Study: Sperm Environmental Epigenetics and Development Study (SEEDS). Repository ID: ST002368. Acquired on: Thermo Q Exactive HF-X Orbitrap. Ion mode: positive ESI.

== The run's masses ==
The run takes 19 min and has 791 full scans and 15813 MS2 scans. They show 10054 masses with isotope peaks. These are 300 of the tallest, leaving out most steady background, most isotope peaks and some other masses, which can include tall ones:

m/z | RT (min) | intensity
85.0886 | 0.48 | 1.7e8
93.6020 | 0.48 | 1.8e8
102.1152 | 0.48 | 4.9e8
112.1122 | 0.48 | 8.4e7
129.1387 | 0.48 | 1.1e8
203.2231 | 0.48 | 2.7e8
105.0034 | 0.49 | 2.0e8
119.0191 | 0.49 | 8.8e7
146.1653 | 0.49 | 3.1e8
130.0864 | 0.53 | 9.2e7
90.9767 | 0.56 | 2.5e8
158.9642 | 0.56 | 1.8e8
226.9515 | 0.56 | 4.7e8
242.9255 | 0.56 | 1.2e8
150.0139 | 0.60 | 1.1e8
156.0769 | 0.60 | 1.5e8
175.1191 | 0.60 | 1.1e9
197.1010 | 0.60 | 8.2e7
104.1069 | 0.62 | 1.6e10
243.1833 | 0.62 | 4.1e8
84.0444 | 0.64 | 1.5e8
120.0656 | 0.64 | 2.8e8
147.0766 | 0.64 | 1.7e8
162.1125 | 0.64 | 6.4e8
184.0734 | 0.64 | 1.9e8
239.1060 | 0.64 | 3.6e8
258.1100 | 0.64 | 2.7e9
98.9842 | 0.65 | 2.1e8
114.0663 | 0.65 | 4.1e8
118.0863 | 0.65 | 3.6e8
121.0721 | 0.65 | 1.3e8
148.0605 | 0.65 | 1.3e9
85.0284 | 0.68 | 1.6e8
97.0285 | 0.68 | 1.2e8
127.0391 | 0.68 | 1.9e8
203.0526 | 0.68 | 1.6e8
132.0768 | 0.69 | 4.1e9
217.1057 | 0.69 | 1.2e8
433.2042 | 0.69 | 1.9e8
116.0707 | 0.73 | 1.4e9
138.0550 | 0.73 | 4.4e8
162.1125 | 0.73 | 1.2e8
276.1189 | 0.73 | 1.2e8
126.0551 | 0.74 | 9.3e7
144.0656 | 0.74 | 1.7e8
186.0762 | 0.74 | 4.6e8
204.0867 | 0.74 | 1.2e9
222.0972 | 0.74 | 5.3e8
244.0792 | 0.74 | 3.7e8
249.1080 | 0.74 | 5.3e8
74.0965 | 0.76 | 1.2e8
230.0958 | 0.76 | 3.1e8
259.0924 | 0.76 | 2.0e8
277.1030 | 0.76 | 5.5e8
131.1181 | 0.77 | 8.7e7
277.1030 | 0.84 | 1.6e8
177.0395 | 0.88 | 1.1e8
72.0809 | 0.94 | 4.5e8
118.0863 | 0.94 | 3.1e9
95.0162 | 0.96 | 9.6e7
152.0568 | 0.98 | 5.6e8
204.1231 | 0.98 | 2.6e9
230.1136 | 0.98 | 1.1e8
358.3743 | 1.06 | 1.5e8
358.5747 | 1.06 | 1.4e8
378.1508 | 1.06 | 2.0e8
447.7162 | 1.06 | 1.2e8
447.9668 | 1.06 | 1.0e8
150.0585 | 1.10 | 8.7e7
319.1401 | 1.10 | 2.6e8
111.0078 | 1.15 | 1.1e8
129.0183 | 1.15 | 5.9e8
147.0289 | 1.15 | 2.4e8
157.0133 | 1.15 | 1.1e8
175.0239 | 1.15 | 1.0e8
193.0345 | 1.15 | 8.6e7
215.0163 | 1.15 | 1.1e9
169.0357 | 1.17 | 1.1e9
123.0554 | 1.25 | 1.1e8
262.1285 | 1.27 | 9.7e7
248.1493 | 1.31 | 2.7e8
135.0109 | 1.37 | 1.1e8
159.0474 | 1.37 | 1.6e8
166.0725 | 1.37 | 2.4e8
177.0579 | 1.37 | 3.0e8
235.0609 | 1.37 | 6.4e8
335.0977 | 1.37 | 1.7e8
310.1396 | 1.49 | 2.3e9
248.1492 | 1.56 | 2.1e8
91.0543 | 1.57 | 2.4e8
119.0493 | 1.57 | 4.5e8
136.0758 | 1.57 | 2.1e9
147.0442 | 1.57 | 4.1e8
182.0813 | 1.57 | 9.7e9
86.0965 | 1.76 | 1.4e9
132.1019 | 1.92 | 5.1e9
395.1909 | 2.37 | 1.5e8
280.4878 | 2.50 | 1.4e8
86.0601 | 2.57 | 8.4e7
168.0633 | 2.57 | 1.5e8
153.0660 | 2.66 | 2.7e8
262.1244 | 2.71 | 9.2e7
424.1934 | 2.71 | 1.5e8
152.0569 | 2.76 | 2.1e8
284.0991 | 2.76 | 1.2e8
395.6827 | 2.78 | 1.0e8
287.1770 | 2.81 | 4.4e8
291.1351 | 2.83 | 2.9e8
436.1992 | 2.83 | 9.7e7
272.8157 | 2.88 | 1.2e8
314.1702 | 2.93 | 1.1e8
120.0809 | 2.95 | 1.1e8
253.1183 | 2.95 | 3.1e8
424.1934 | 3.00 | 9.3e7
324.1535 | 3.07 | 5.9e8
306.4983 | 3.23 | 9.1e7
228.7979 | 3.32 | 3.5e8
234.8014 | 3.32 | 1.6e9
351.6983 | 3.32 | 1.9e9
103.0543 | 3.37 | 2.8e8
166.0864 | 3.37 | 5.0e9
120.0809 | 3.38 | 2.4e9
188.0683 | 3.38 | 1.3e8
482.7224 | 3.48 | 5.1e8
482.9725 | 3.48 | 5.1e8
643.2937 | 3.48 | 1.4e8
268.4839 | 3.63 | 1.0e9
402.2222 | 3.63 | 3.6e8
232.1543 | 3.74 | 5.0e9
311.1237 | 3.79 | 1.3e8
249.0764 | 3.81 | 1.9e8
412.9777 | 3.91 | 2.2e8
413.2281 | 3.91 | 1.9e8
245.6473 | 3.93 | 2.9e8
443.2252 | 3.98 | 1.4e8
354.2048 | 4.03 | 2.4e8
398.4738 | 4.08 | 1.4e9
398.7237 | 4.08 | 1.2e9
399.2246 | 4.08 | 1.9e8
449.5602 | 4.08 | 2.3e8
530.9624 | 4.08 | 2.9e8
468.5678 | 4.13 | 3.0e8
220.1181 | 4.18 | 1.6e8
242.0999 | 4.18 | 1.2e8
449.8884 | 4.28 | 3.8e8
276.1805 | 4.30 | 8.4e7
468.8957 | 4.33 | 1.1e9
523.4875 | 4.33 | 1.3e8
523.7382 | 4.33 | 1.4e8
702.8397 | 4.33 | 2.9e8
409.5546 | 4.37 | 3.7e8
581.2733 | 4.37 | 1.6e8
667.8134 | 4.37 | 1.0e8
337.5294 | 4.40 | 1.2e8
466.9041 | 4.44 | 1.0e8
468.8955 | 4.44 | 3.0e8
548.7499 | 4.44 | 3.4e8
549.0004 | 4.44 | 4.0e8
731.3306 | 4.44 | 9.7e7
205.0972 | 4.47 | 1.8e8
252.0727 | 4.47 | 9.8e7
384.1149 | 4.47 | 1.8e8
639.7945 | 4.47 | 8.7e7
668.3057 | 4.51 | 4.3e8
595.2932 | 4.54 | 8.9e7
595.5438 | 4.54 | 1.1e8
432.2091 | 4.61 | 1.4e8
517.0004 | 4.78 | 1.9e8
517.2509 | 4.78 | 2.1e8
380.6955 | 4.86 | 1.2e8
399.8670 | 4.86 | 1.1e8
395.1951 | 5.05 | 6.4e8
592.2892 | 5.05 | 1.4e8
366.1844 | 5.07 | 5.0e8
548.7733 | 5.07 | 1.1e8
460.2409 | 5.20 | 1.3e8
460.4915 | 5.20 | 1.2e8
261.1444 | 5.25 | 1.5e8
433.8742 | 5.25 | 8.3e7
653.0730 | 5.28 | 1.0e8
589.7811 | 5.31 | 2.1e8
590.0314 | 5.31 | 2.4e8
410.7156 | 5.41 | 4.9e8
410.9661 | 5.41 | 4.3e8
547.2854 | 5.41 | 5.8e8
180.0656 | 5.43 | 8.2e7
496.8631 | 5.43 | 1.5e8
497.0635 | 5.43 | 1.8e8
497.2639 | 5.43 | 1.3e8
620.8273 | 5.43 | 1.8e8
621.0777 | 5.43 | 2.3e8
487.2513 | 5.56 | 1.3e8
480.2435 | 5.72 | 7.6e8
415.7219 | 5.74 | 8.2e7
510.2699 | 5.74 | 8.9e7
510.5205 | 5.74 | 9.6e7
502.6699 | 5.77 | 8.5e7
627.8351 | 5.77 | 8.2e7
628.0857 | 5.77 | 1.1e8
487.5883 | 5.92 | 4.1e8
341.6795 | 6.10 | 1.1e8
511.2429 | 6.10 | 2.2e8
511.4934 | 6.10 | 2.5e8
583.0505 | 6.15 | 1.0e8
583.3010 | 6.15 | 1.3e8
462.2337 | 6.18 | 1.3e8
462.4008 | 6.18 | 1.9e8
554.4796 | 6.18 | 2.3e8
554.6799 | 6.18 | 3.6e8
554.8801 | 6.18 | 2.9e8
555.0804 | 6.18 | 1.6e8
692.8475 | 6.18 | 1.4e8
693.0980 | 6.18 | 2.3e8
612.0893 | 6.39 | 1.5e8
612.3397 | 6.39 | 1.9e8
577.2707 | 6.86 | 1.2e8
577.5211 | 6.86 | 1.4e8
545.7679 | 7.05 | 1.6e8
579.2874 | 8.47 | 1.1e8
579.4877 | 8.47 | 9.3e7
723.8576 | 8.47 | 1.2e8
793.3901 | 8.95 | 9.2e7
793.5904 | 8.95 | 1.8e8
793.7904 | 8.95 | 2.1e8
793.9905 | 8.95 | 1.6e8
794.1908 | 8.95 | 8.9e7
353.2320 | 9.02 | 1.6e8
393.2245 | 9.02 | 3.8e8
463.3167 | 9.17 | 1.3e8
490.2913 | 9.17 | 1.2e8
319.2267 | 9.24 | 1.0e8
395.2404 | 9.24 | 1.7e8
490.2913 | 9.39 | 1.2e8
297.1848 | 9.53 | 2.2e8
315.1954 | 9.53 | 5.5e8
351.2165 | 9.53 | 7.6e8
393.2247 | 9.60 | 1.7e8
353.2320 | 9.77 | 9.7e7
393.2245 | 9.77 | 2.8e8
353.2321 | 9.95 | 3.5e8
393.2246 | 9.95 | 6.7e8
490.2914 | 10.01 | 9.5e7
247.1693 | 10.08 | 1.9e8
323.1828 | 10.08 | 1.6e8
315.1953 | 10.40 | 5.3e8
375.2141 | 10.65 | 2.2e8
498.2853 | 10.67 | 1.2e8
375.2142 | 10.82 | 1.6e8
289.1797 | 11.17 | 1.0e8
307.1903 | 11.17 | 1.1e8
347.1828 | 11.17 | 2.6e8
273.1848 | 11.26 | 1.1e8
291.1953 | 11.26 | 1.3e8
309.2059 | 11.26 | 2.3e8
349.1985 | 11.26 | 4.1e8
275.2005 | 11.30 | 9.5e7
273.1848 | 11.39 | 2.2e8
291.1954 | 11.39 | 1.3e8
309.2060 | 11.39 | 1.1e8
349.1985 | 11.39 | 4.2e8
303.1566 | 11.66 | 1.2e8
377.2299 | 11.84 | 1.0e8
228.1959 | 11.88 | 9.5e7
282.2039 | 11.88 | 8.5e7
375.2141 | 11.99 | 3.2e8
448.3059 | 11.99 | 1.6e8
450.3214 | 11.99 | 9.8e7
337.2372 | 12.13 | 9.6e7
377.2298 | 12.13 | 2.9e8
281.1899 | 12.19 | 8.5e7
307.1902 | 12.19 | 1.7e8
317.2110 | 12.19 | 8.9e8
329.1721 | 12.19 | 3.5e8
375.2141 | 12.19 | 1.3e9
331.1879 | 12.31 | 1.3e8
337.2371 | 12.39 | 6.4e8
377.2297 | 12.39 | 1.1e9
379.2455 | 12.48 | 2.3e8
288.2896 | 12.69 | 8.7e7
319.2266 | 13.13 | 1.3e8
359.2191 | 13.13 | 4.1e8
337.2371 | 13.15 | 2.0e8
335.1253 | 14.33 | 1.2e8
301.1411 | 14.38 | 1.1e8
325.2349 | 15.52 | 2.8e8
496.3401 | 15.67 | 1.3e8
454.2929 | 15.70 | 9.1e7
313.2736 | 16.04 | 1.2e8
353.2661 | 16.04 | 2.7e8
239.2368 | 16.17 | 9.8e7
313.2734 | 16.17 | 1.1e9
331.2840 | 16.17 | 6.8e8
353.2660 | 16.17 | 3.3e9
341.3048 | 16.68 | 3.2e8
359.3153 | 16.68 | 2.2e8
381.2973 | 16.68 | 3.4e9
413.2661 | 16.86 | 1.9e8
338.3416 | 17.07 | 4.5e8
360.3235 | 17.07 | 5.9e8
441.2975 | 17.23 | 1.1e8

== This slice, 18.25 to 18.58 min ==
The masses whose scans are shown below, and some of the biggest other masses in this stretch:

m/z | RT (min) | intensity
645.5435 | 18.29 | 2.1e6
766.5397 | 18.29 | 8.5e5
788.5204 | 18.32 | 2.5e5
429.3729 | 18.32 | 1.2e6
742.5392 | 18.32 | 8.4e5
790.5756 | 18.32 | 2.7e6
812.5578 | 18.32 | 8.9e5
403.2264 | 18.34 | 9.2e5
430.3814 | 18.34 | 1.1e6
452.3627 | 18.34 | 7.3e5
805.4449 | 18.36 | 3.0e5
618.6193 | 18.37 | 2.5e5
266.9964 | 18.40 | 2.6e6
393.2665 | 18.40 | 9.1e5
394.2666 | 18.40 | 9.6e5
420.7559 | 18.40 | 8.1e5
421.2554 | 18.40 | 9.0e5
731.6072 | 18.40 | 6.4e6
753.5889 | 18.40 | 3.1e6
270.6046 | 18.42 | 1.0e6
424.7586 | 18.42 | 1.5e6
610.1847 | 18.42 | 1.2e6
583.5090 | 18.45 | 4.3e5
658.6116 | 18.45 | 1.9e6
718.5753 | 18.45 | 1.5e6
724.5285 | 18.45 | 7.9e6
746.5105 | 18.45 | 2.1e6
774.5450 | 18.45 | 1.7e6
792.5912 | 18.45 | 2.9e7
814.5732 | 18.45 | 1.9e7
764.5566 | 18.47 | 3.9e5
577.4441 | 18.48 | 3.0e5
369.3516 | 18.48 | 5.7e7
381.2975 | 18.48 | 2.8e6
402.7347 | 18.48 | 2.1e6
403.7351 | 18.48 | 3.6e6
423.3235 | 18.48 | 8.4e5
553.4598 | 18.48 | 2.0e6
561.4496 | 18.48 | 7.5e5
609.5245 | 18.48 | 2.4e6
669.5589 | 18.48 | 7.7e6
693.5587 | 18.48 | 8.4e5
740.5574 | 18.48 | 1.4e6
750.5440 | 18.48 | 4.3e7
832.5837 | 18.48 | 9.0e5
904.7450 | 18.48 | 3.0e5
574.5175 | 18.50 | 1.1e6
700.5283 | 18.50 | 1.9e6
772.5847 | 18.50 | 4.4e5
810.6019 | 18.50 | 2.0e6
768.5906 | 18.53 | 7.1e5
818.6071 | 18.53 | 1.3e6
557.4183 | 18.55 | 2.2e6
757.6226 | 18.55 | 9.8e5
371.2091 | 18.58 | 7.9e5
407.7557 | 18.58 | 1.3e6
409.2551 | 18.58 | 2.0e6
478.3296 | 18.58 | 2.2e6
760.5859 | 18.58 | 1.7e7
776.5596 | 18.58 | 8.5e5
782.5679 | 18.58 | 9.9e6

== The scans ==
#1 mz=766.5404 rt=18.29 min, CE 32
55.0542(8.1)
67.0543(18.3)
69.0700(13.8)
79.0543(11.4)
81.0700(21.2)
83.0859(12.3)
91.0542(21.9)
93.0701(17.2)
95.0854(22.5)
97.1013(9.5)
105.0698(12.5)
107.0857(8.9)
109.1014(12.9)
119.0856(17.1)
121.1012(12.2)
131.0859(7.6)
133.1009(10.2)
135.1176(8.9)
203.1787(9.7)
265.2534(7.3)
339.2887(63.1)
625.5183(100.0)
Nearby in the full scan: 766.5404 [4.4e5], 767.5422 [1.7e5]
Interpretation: Fragments are those of a phosphatidylethanolamine. Mass fits PE 38:5, C43H76NO8P, as [M+H]+.
Fragment ions: m/z 55.0542 C4H7+ | m/z 67.0543 C5H7+ | m/z 69.0700 C5H9+ | m/z 79.0543 C6H7+ | m/z 81.0700 C6H9+ | m/z 83.0859 C6H11+ | m/z 91.0542 C7H7+ | m/z 93.0701 C7H9+ | m/z 95.0854 C7H11+ | m/z 97.1013 C7H13+ | m/z 105.0698 C8H9+ | m/z 107.0857 C8H11+ | m/z 109.1014 C8H13+ | m/z 119.0856 C9H11+ | m/z 121.1012 C9H13+ | m/z 131.0859 C10H11+ | m/z 133.1009 C10H13+ | m/z 135.1176 C10H15+ | m/z 203.1787 C15H23+ | m/z 265.2534 C18H33O+ | m/z 339.2887 C21H39O3+

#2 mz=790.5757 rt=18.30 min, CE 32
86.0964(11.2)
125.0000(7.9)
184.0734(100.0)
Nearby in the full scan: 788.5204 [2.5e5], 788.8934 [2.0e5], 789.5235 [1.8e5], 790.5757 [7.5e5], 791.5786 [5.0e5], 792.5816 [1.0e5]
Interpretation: Lipid PC O-38:7 (C46H80NO7P, [M+H]+); chains and positions are not fixed. Confidence 0.93.
Fragment ions: m/z 86.0964 C5H12N+ | m/z 125.0000 C2H6O4P+ | m/z 184.0734 C5H15NO4P+

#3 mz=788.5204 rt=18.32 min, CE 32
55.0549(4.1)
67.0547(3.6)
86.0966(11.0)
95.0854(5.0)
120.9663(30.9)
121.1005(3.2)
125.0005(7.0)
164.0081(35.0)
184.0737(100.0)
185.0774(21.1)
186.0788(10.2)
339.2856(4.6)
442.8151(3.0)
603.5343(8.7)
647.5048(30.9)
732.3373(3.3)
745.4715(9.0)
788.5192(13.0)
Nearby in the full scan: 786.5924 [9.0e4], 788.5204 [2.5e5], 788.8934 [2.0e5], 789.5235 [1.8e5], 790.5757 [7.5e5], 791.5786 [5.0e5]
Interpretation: Best ion formula, uncertain: C43H76NNaO8P+. This scan alone may not settle the call. Confidence 0.82.
Fragment ions: m/z 55.0549 C4H7+ | m/z 86.0966 C5H12N+ | m/z 95.0854 C7H11+ | m/z 164.0081 C2H8NNaO4P+ | m/z 647.5048 C39H70NO4P+• | m/z 788.5192 C43H76NNaO8P+ (precursor)

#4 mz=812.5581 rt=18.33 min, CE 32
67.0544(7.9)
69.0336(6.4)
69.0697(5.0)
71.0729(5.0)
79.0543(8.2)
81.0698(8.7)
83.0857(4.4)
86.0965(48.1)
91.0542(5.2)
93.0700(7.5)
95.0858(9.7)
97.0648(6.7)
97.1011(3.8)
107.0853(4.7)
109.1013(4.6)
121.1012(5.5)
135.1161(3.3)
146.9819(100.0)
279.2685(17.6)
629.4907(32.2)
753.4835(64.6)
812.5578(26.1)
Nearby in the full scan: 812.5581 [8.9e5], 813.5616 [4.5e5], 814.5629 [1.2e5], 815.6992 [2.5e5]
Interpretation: Appears at about the same time as scan 2, and together they fit one molecule, C46H80NO7P, as [M+H]+ there and [M+Na]+ here. Probably PC O-38:7, C46H80NO7P, as [M+Na]+. Confidence 0.85.
Fragment ions: m/z 67.0544 C5H7+ | m/z 69.0336 C4H5O+ | m/z 69.0697 C5H9+ | m/z 79.0543 C6H7+ | m/z 81.0698 C6H9+ | m/z 83.0857 C6H11+ | m/z 86.0965 C5H12N+ | m/z 91.0542 C7H7+ | m/z 93.0700 C7H9+ | m/z 95.0858 C7H11+ | m/z 97.0648 C6H9O+ | m/z 107.0853 C8H11+ | m/z 109.1013 C8H13+ | m/z 121.1012 C9H13+ | m/z 146.9819 C2H5NaO4P+ | m/z 279.2685 C19H35O+ | m/z 753.4835 C43H71NaO7P+ (loss of C3H9N) | m/z 812.5578 C46H80NNaO7P+ (precursor)

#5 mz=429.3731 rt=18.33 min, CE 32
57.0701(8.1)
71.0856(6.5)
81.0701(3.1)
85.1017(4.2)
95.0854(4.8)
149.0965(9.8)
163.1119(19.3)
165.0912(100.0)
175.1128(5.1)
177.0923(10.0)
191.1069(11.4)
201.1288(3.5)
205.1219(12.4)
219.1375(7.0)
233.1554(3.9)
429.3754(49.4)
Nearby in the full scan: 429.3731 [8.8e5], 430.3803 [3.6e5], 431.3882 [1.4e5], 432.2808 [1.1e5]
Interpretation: The ion is C29H49O2+. Confidence 0.99.
Fragment ions: m/z 57.0701 C4H9+ | m/z 71.0856 C5H11+ | m/z 85.1017 C6H13+ | m/z 95.0854 C7H11+ | m/z 149.0965 C10H13O+ | m/z 163.1119 C11H15O+ | m/z 165.0912 C10H13O2+ | m/z 175.1128 C12H15O+ | m/z 191.1069 C12H15O2+ | m/z 205.1219 C13H17O2+ | m/z 219.1375 C14H19O2+ | m/z 429.3754 C29H49O2+ (precursor)
Candidates, with the chance of each: Cc1c(C)c2c(c(C)c1O)C=CC(C)(CCCC(C)CCCC(C)CCCC(C)C)O2 as [M+H]+ 12% | Tocopherylquinone, CC1=C(C)C(=O)C(CCC(C)(O)CCCC(C)CCCC(C)CCCC(C)C)=C(C)C1=O as [M+H-H2O]+ 9% | Cc1c(C)c2c(c(C)c1O)CCC(C)(CCCC(C)CCCC(C)CCCC(C)(C)O)O2 as [M+H-H2O]+ 4% | 13-hydroxy-alpha-tocopherol, Cc1c(C)c2c(c(C)c1O)CCC(C)(CCCC(C)CCCC(C)CCCC(C)CO)O2 as [M+H-H2O]+ 3% | something else 72%

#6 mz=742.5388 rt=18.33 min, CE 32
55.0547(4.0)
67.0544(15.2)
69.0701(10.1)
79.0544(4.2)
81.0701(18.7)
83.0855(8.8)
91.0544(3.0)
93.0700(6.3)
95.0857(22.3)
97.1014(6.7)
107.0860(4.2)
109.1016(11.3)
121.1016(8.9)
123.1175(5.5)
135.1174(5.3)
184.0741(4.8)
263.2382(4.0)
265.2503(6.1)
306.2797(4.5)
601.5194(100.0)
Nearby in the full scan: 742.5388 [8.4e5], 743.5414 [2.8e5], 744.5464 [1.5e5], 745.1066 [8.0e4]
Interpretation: Lipid: PE 36:3 (C41H76NO8P, [M+H]+).
Fragment ions: m/z 55.0547 C4H7+ | m/z 67.0544 C5H7+ | m/z 69.0701 C5H9+ | m/z 79.0544 C6H7+ | m/z 81.0701 C6H9+ | m/z 83.0855 C6H11+ | m/z 93.0700 C7H9+ | m/z 95.0857 C7H11+ | m/z 97.1014 C7H13+ | m/z 107.0860 C8H11+ | m/z 109.1016 C8H13+ | m/z 121.1016 C9H13+ | m/z 123.1175 C9H15+ | m/z 135.1174 C10H15+ | m/z 263.2382 C18H31O+ | m/z 306.2797 C20H36NO+ | m/z 601.5194 C39H69O4+

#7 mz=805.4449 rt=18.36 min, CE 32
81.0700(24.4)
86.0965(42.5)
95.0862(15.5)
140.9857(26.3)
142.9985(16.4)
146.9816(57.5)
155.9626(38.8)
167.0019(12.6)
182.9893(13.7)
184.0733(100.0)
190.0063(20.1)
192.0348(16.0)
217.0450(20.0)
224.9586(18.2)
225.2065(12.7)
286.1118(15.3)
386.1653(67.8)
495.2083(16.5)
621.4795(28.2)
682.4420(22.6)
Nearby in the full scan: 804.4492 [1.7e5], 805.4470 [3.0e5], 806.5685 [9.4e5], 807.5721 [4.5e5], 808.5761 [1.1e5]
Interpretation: Small ions: 86.0965 C5H12N+, 81.0700 C6H9+.

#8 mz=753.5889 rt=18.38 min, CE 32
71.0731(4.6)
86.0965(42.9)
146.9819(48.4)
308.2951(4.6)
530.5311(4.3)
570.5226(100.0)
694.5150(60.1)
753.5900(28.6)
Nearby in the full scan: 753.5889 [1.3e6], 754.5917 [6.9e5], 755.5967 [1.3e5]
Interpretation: Lipid SM 36:1;O2 (C41H83N2O6P, [M+Na]+); chains and positions are not fixed. Confidence 0.98.
Fragment ions: m/z 86.0965 C5H12N+ | m/z 146.9819 C2H5NaO4P+ | m/z 308.2951 C20H38NO+ | m/z 530.5311 C36H68NO+ | m/z 570.5226 C36H69NNaO2+ | m/z 694.5150 C38H74NNaO6P+ (loss of C3H9N) | m/z 753.5900 C41H83N2NaO6P+ (precursor)

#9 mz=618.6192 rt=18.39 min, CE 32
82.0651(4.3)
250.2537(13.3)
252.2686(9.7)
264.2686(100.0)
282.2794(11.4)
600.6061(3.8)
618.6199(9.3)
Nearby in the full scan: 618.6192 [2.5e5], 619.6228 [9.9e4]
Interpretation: The fragments point to ceramide: Cer 18:1;O2/23:0, C41H81NO3, [M+H-H2O]+.
Fragment ions: m/z 82.0651 C5H8N+ | m/z 250.2537 C17H32N+ | m/z 252.2686 C17H34N+ | m/z 264.2686 C18H34N+ | m/z 282.2794 C18H36NO+ | m/z 618.6199 C41H80NO2+ (precursor)

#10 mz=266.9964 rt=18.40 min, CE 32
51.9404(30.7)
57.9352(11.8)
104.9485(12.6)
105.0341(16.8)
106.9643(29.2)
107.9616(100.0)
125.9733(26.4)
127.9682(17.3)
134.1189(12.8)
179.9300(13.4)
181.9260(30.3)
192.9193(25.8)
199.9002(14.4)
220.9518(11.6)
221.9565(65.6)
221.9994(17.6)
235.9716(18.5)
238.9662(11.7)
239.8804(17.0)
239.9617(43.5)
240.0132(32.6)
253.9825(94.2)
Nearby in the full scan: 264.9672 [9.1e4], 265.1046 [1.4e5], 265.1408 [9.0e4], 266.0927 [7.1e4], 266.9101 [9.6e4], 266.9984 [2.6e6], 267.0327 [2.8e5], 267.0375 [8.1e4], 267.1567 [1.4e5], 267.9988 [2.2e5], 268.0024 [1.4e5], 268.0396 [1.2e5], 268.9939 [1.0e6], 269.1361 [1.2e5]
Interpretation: Reads as inorganic or metal-containing ion. Confidence 0.80.

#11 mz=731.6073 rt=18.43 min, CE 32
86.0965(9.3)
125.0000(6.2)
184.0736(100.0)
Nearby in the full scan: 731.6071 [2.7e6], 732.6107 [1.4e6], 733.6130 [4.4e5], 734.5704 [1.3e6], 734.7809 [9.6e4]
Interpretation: Appears at about the same time as scan 8, and together they fit one molecule, C41H83N2O6P, as [M+Na]+ there and [M+H]+ here. sphingomyelin; SM 36:1;O2; C41H83N2O6P; [M+H]+.
Fragment ions: m/z 86.0965 C5H12N+ | m/z 125.0000 C2H6O4P+ | m/z 184.0736 C5H15NO4P+

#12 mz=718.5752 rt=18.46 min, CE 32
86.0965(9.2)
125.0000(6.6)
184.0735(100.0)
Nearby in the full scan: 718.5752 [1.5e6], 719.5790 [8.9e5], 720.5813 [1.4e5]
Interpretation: ether phosphatidylcholine; PC O-32:1; C40H80NO7P; [M+H]+.
Fragment ions: m/z 86.0965 C5H12N+ | m/z 125.0000 C2H6O4P+ | m/z 184.0735 C5H15NO4P+

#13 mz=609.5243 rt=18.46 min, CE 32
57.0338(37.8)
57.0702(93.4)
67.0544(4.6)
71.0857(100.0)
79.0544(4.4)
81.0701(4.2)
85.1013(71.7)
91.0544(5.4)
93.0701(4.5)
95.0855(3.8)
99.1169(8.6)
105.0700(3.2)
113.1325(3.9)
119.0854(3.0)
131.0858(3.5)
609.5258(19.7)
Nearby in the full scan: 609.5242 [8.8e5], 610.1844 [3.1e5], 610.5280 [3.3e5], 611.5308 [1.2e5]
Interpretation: Formula only (level 4): ion C41H69O3+; adduct uncertain.
Fragment ions: m/z 57.0338 C3H5O+ | m/z 57.0702 C4H9+ | m/z 67.0544 C5H7+ | m/z 71.0857 C5H11+ | m/z 79.0544 C6H7+ | m/z 81.0701 C6H9+ | m/z 85.1013 C6H13+ | m/z 91.0544 C7H7+ | m/z 93.0701 C7H9+ | m/z 99.1169 C7H15+ | m/z 609.5258 C41H69O3+ (precursor)

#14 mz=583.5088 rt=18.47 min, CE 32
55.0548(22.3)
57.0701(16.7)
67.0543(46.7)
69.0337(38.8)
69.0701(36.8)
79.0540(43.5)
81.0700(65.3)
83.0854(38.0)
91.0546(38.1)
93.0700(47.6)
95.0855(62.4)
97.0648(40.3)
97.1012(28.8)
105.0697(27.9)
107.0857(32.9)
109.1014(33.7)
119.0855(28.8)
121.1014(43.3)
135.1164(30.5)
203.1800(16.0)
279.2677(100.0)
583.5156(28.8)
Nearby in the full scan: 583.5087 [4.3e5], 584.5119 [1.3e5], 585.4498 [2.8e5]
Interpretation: Best ion formula, uncertain: C39H67O3+. This ion alone may not settle the call. Confidence 0.63.
Fragment ions: m/z 55.0548 C4H7+ | m/z 57.0701 C4H9+ | m/z 67.0543 C5H7+ | m/z 69.0337 C4H5O+ | m/z 69.0701 C5H9+ | m/z 79.0540 C6H7+ | m/z 81.0700 C6H9+ | m/z 83.0854 C6H11+ | m/z 91.0546 C7H7+ | m/z 93.0700 C7H9+ | m/z 95.0855 C7H11+ | m/z 97.0648 C6H9O+ | m/z 97.1012 C7H13+ | m/z 105.0697 C8H9+ | m/z 107.0857 C8H11+ | m/z 109.1014 C8H13+ | m/z 119.0855 C9H11+ | m/z 121.1014 C9H13+ | m/z 135.1164 C10H15+ | m/z 203.1800 C15H23+ | m/z 279.2677 C19H35O+ | m/z 583.5156 C39H67O3+ (precursor)

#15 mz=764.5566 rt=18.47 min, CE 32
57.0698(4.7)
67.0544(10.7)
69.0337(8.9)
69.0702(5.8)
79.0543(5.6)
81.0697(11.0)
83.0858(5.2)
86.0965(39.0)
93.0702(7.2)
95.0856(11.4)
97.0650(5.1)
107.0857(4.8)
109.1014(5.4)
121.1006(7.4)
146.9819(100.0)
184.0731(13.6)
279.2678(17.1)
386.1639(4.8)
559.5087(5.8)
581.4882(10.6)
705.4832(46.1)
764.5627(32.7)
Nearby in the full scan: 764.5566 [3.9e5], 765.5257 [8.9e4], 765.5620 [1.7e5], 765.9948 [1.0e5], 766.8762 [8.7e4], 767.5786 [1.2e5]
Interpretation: The ion is C42H80NNaO7P+. Confidence 0.93.
Fragment ions: m/z 57.0698 C4H9+ | m/z 67.0544 C5H7+ | m/z 69.0337 C4H5O+ | m/z 69.0702 C5H9+ | m/z 79.0543 C6H7+ | m/z 81.0697 C6H9+ | m/z 83.0858 C6H11+ | m/z 86.0965 C5H12N+ | m/z 93.0702 C7H9+ | m/z 95.0856 C7H11+ | m/z 97.0650 C6H9O+ | m/z 107.0857 C8H11+ | m/z 109.1014 C8H13+ | m/z 121.1006 C9H13+ | m/z 146.9819 C2H5NaO4P+ | m/z 279.2678 C19H35O+ | m/z 705.4832 C39H71NaO7P+ (loss of C3H9N) | m/z 764.5627 C42H80NNaO7P+ (precursor)

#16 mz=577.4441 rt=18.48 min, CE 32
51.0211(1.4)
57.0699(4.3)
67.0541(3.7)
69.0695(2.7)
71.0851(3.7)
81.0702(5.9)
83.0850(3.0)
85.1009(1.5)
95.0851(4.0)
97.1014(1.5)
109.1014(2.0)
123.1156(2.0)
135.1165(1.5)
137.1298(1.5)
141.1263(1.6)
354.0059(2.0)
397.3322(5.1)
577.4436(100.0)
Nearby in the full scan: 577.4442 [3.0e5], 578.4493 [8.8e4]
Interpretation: Best ion formula, uncertain: C33H62NaO6+.
Fragment ions: m/z 57.0699 C4H9+ | m/z 67.0541 C5H7+ | m/z 69.0695 C5H9+ | m/z 71.0851 C5H11+ | m/z 81.0702 C6H9+ | m/z 83.0850 C6H11+ | m/z 85.1009 C6H13+ | m/z 95.0851 C7H11+ | m/z 97.1014 C7H13+ | m/z 109.1014 C8H13+ | m/z 135.1165 C10H15+ | m/z 397.3322 C24H45O4+ | m/z 577.4436 C33H62NaO6+ (precursor)

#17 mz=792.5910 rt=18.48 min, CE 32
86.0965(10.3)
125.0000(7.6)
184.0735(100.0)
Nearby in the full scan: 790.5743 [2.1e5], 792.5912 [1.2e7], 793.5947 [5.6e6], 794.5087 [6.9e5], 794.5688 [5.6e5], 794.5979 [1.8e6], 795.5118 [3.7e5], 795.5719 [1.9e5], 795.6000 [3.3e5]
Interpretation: [M+H]+ of PC O-38:6, C46H82NO7P (rule-based lipid annotation).
Fragment ions: m/z 86.0965 C5H12N+ | m/z 125.0000 C2H6O4P+ | m/z 184.0735 C5H15NO4P+

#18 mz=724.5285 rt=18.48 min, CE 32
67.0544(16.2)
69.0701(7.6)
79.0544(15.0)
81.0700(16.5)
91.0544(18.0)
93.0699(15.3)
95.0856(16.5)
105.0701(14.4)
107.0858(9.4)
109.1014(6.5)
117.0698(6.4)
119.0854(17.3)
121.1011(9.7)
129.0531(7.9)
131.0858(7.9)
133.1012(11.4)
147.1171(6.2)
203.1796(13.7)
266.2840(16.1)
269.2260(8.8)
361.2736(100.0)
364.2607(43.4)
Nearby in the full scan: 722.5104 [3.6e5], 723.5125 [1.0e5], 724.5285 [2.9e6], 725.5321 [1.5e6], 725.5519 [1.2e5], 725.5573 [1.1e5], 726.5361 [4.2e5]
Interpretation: The ion is C41H75NO7P+. Confidence 1.00. Likely class: Glycerophospholipids.
Fragment ions: m/z 67.0544 C5H7+ | m/z 69.0701 C5H9+ | m/z 79.0544 C6H7+ | m/z 81.0700 C6H9+ | m/z 91.0544 C7H7+ | m/z 93.0699 C7H9+ | m/z 95.0856 C7H11+ | m/z 105.0701 C8H9+ | m/z 107.0858 C8H11+ | m/z 109.1014 C8H13+ | m/z 117.0698 C9H9+ | m/z 119.0854 C9H11+ | m/z 121.1011 C9H13+ | m/z 131.0858 C10H11+ | m/z 133.1012 C10H13+ | m/z 147.1171 C11H15+ | m/z 203.1796 C15H23+ | m/z 266.2840 C18H36N+ | m/z 269.2260 C20H29+ | m/z 361.2736 C23H37O3+ | m/z 364.2607 C18H39NO4P+

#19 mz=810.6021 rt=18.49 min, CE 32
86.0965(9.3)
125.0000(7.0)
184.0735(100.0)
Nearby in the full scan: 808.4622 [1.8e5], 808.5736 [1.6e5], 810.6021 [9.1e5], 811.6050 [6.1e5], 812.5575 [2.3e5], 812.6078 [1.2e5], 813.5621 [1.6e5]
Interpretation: Ion C46H85NO8P+, likely [M+H]+ of C46H84NO8P; structure open. Confidence 0.93.
Fragment ions: m/z 86.0965 C5H12N+ | m/z 125.0000 C2H6O4P+ | m/z 184.0735 C5H15NO4P+

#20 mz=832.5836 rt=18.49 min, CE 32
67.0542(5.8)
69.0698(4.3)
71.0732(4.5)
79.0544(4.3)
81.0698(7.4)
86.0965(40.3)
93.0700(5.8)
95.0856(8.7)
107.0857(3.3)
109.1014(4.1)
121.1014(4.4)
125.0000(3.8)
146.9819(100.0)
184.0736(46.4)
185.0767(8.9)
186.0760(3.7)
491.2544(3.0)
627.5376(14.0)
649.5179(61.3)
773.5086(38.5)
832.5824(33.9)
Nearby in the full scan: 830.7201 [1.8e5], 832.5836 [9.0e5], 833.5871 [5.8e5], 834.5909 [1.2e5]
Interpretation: Comes out with scan 19, and the two masses fit one molecule, C46H84NO8P, as [M+H]+ there and [M+Na]+ here. That would make the ion C46H84NNaO8P+.
Fragment ions: m/z 67.0542 C5H7+ | m/z 69.0698 C5H9+ | m/z 79.0544 C6H7+ | m/z 81.0698 C6H9+ | m/z 86.0965 C5H12N+ | m/z 93.0700 C7H9+ | m/z 95.0856 C7H11+ | m/z 109.1014 C8H13+ | m/z 121.1014 C9H13+ | m/z 146.9819 C2H5NaO4P+ | m/z 773.5086 C43H75NaO8P+ (loss of C3H9N) | m/z 832.5824 C46H84NNaO8P+ (precursor)

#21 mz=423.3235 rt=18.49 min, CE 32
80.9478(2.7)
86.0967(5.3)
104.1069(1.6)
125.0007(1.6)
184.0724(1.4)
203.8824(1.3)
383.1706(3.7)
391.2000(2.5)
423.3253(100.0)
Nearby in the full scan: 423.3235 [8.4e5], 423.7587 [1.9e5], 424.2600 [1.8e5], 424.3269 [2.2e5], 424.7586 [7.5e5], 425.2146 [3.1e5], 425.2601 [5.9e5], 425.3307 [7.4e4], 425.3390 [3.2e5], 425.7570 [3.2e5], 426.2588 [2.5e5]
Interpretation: Small ions: 104.1069 C5H14NO+, 86.0967 C5H12N+. Often a marker: 104.1069 (choline); isomers are possible.

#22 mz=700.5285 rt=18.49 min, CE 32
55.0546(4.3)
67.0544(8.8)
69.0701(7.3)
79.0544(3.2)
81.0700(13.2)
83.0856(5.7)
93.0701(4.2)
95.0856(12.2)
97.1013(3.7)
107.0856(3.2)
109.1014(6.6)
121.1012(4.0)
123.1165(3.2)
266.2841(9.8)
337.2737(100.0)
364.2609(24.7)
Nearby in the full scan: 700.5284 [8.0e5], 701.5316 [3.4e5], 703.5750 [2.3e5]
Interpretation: [M+H]+ of C39H74NO7P. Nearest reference: PE O-34:3; the fit is partial.
Fragment ions: m/z 93.0701 C7H9+ | m/z 95.0856 C7H11+ | m/z 97.1013 C7H13+ | m/z 107.0856 C8H11+ | m/z 109.1014 C8H13+ | m/z 121.1012 C9H13+ | m/z 123.1165 C9H15+ | m/z 266.2841 C18H36N+ | m/z 337.2737 C21H37O3+ | m/z 364.2609 C18H39NO4P+

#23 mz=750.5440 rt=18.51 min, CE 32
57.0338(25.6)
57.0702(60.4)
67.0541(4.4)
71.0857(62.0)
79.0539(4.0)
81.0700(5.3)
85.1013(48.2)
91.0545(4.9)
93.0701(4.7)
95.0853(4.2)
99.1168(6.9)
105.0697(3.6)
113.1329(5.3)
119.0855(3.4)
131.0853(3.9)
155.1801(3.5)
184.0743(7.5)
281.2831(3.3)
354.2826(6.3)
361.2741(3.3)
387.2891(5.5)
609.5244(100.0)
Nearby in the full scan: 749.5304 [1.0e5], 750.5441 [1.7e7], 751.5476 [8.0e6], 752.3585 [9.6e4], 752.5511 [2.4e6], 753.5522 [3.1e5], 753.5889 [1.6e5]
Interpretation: The ion is C43H77NO7P+. Confidence 0.96.
Fragment ions: m/z 57.0338 C3H5O+ | m/z 57.0702 C4H9+ | m/z 67.0541 C5H7+ | m/z 71.0857 C5H11+ | m/z 81.0700 C6H9+ | m/z 85.1013 C6H13+ | m/z 91.0545 C7H7+ | m/z 93.0701 C7H9+ | m/z 95.0853 C7H11+ | m/z 99.1168 C7H15+ | m/z 113.1329 C8H17+ | m/z 184.0743 C5H15NO4P+ | m/z 387.2891 C25H39O3+ | m/z 609.5244 C41H69O3+

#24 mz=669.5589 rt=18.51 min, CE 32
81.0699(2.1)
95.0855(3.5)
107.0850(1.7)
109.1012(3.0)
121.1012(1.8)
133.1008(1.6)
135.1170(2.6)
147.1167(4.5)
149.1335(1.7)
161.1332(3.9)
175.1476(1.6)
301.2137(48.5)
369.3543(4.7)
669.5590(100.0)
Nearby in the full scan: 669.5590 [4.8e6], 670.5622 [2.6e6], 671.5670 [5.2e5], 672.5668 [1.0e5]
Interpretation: Tentatively the lipid CE 18:3 (C45H74O2, [M+Na]+). Confidence 0.53.
Fragment ions: m/z 81.0699 C6H9+ | m/z 95.0855 C7H11+ | m/z 109.1012 C8H13+ | m/z 135.1170 C10H15+ | m/z 147.1167 C11H15+ | m/z 161.1332 C12H17+ | m/z 301.2137 C18H30NaO2+ | m/z 669.5590 C45H74NaO2+ (precursor)

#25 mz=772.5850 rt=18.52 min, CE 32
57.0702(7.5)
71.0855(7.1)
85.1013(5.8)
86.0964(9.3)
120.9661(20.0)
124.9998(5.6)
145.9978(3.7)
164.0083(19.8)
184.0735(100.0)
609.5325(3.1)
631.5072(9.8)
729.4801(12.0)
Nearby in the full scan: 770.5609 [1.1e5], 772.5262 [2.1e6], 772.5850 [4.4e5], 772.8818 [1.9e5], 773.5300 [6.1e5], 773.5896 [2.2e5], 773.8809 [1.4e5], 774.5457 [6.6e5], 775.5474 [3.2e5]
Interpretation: Ion C43H83NO8P+, likely [M+H]+ of C43H82NO8P; structure open. Confidence 0.90. The spectrum may be mixed.
Fragment ions: m/z 57.0702 C4H9+ | m/z 71.0855 C5H11+ | m/z 85.1013 C6H13+ | m/z 86.0964 C5H12N+ | m/z 124.9998 C2H6O4P+ | m/z 184.0735 C5H15NO4P+ | m/z 631.5072 C36H72O6P+

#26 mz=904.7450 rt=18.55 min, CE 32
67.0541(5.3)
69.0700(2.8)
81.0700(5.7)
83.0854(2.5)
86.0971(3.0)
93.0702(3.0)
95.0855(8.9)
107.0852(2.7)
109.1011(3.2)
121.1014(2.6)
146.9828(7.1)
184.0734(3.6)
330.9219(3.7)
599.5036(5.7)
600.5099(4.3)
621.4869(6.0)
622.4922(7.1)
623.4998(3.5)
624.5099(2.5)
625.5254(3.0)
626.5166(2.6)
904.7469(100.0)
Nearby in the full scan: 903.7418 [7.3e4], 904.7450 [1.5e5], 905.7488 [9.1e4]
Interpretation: Small ions: 121.1014 C9H13+, 109.1011 C8H13+, 107.0852 C8H11+, 95.0855 C7H11+, 93.0702 C7H9+, 83.0854 C6H11+, 81.0700 C6H9+, 69.0700 C5H9+, 67.0541 C5H7+.

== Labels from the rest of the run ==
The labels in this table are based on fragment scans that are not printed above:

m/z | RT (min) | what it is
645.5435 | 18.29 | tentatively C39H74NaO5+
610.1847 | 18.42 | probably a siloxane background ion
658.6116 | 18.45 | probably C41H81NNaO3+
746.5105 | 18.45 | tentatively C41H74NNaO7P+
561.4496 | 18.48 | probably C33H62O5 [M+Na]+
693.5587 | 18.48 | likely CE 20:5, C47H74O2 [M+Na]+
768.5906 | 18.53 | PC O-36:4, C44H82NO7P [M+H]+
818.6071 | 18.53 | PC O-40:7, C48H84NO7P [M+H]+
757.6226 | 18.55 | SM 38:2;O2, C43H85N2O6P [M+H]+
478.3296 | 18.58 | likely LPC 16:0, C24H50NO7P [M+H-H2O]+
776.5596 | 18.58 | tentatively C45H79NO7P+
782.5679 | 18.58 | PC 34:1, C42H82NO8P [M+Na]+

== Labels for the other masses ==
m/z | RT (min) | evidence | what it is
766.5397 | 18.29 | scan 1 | PE 38:5, C43H76NO8P [M+H]+
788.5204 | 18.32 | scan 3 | tentatively C43H76NNaO8P+
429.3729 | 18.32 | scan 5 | C29H49O2+
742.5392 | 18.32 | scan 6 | PE 36:3, C41H76NO8P [M+H]+
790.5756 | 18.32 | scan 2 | PC O-38:7, C46H80NO7P [M+H]+
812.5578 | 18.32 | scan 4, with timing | probably [M+Na]+ of the molecule that gives 790.5756 (PC O-38:7)
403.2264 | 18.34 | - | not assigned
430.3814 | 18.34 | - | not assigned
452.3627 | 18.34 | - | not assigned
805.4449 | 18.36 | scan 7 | not assigned
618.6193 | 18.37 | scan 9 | Cer 18:1;O2/23:0, C41H81NO3 [M+H-H2O]+
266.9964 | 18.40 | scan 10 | probably an inorganic or metal-containing ion
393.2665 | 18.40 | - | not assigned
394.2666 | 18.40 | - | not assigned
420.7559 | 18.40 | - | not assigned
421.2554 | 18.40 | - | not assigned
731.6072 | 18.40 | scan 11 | SM 36:1;O2, C41H83N2O6P [M+H]+
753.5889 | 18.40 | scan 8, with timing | probably [M+Na]+ of the molecule that gives 731.6072 (SM 36:1;O2)
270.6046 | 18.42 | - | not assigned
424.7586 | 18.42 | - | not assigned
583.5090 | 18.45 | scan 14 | tentatively C39H67O3+
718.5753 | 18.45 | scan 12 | PC O-32:1, C40H80NO7P [M+H]+
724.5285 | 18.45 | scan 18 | C41H75NO7P+
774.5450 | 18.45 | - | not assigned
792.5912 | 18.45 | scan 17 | PC O-38:6, C46H82NO7P [M+H]+
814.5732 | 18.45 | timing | probably [M+Na]+ of the molecule that gives 792.5912 (PC O-38:6)
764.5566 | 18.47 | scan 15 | C42H80NNaO7P+
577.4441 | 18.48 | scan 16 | tentatively C33H62NaO6+
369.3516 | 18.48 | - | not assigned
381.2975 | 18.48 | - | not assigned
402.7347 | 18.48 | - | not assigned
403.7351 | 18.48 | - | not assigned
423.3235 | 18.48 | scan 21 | not assigned
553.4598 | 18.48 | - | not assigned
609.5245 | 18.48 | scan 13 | C41H69O3+
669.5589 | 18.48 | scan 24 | tentatively CE 18:3, C45H74O2 [M+Na]+
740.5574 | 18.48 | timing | probably [M+Na]+ of the molecule that gives 718.5753 (PC O-32:1)
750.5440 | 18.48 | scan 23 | C43H77NO7P+
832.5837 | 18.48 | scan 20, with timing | probably [M+Na]+ of the molecule that gives 810.6019 (C46H84NO8P)
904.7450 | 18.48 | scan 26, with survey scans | probably an isotope peak of 903.7422
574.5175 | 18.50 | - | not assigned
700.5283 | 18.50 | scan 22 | tentatively PE O-34:3 or an isomer, C39H74NO7P [M+H]+
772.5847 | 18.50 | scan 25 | probably C43H82NO8P [M+H]+ (the spectrum may be mixed)
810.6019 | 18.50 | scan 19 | probably C46H84NO8P [M+H]+
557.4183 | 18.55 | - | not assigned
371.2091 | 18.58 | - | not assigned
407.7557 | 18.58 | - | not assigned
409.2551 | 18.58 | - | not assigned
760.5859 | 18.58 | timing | probably [M+H]+ of the molecule that gives 782.5679 (PC 34:1)

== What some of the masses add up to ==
- At 18.32 min, 2 masses probably come from one molecule, PC O-38:7 (C46H80NO7P): 790.5756 [M+H]+ and 812.5578 [M+Na]+.
- At 18.40 min, 2 masses probably come from one molecule, SM 36:1;O2 (C41H83N2O6P): 731.6072 [M+H]+ and 753.5889 [M+Na]+.
- At 18.45 min, 2 masses probably come from one molecule, PC O-38:6 (C46H82NO7P): 792.5912 [M+H]+ and 814.5732 [M+Na]+.
- At 18.45 min, 2 masses probably come from one molecule, PC O-32:1 (C40H80NO7P): 718.5753 [M+H]+ and 740.5574 [M+Na]+.
- At 18.50 min, 2 masses probably come from one molecule, C46H84NO8P: 810.6019 [M+H]+ and 832.5837 [M+Na]+.
- At 18.58 min, 2 masses probably come from one molecule, PC 34:1 (C42H82NO8P): 782.5679 [M+Na]+ and 760.5859 [M+H]+.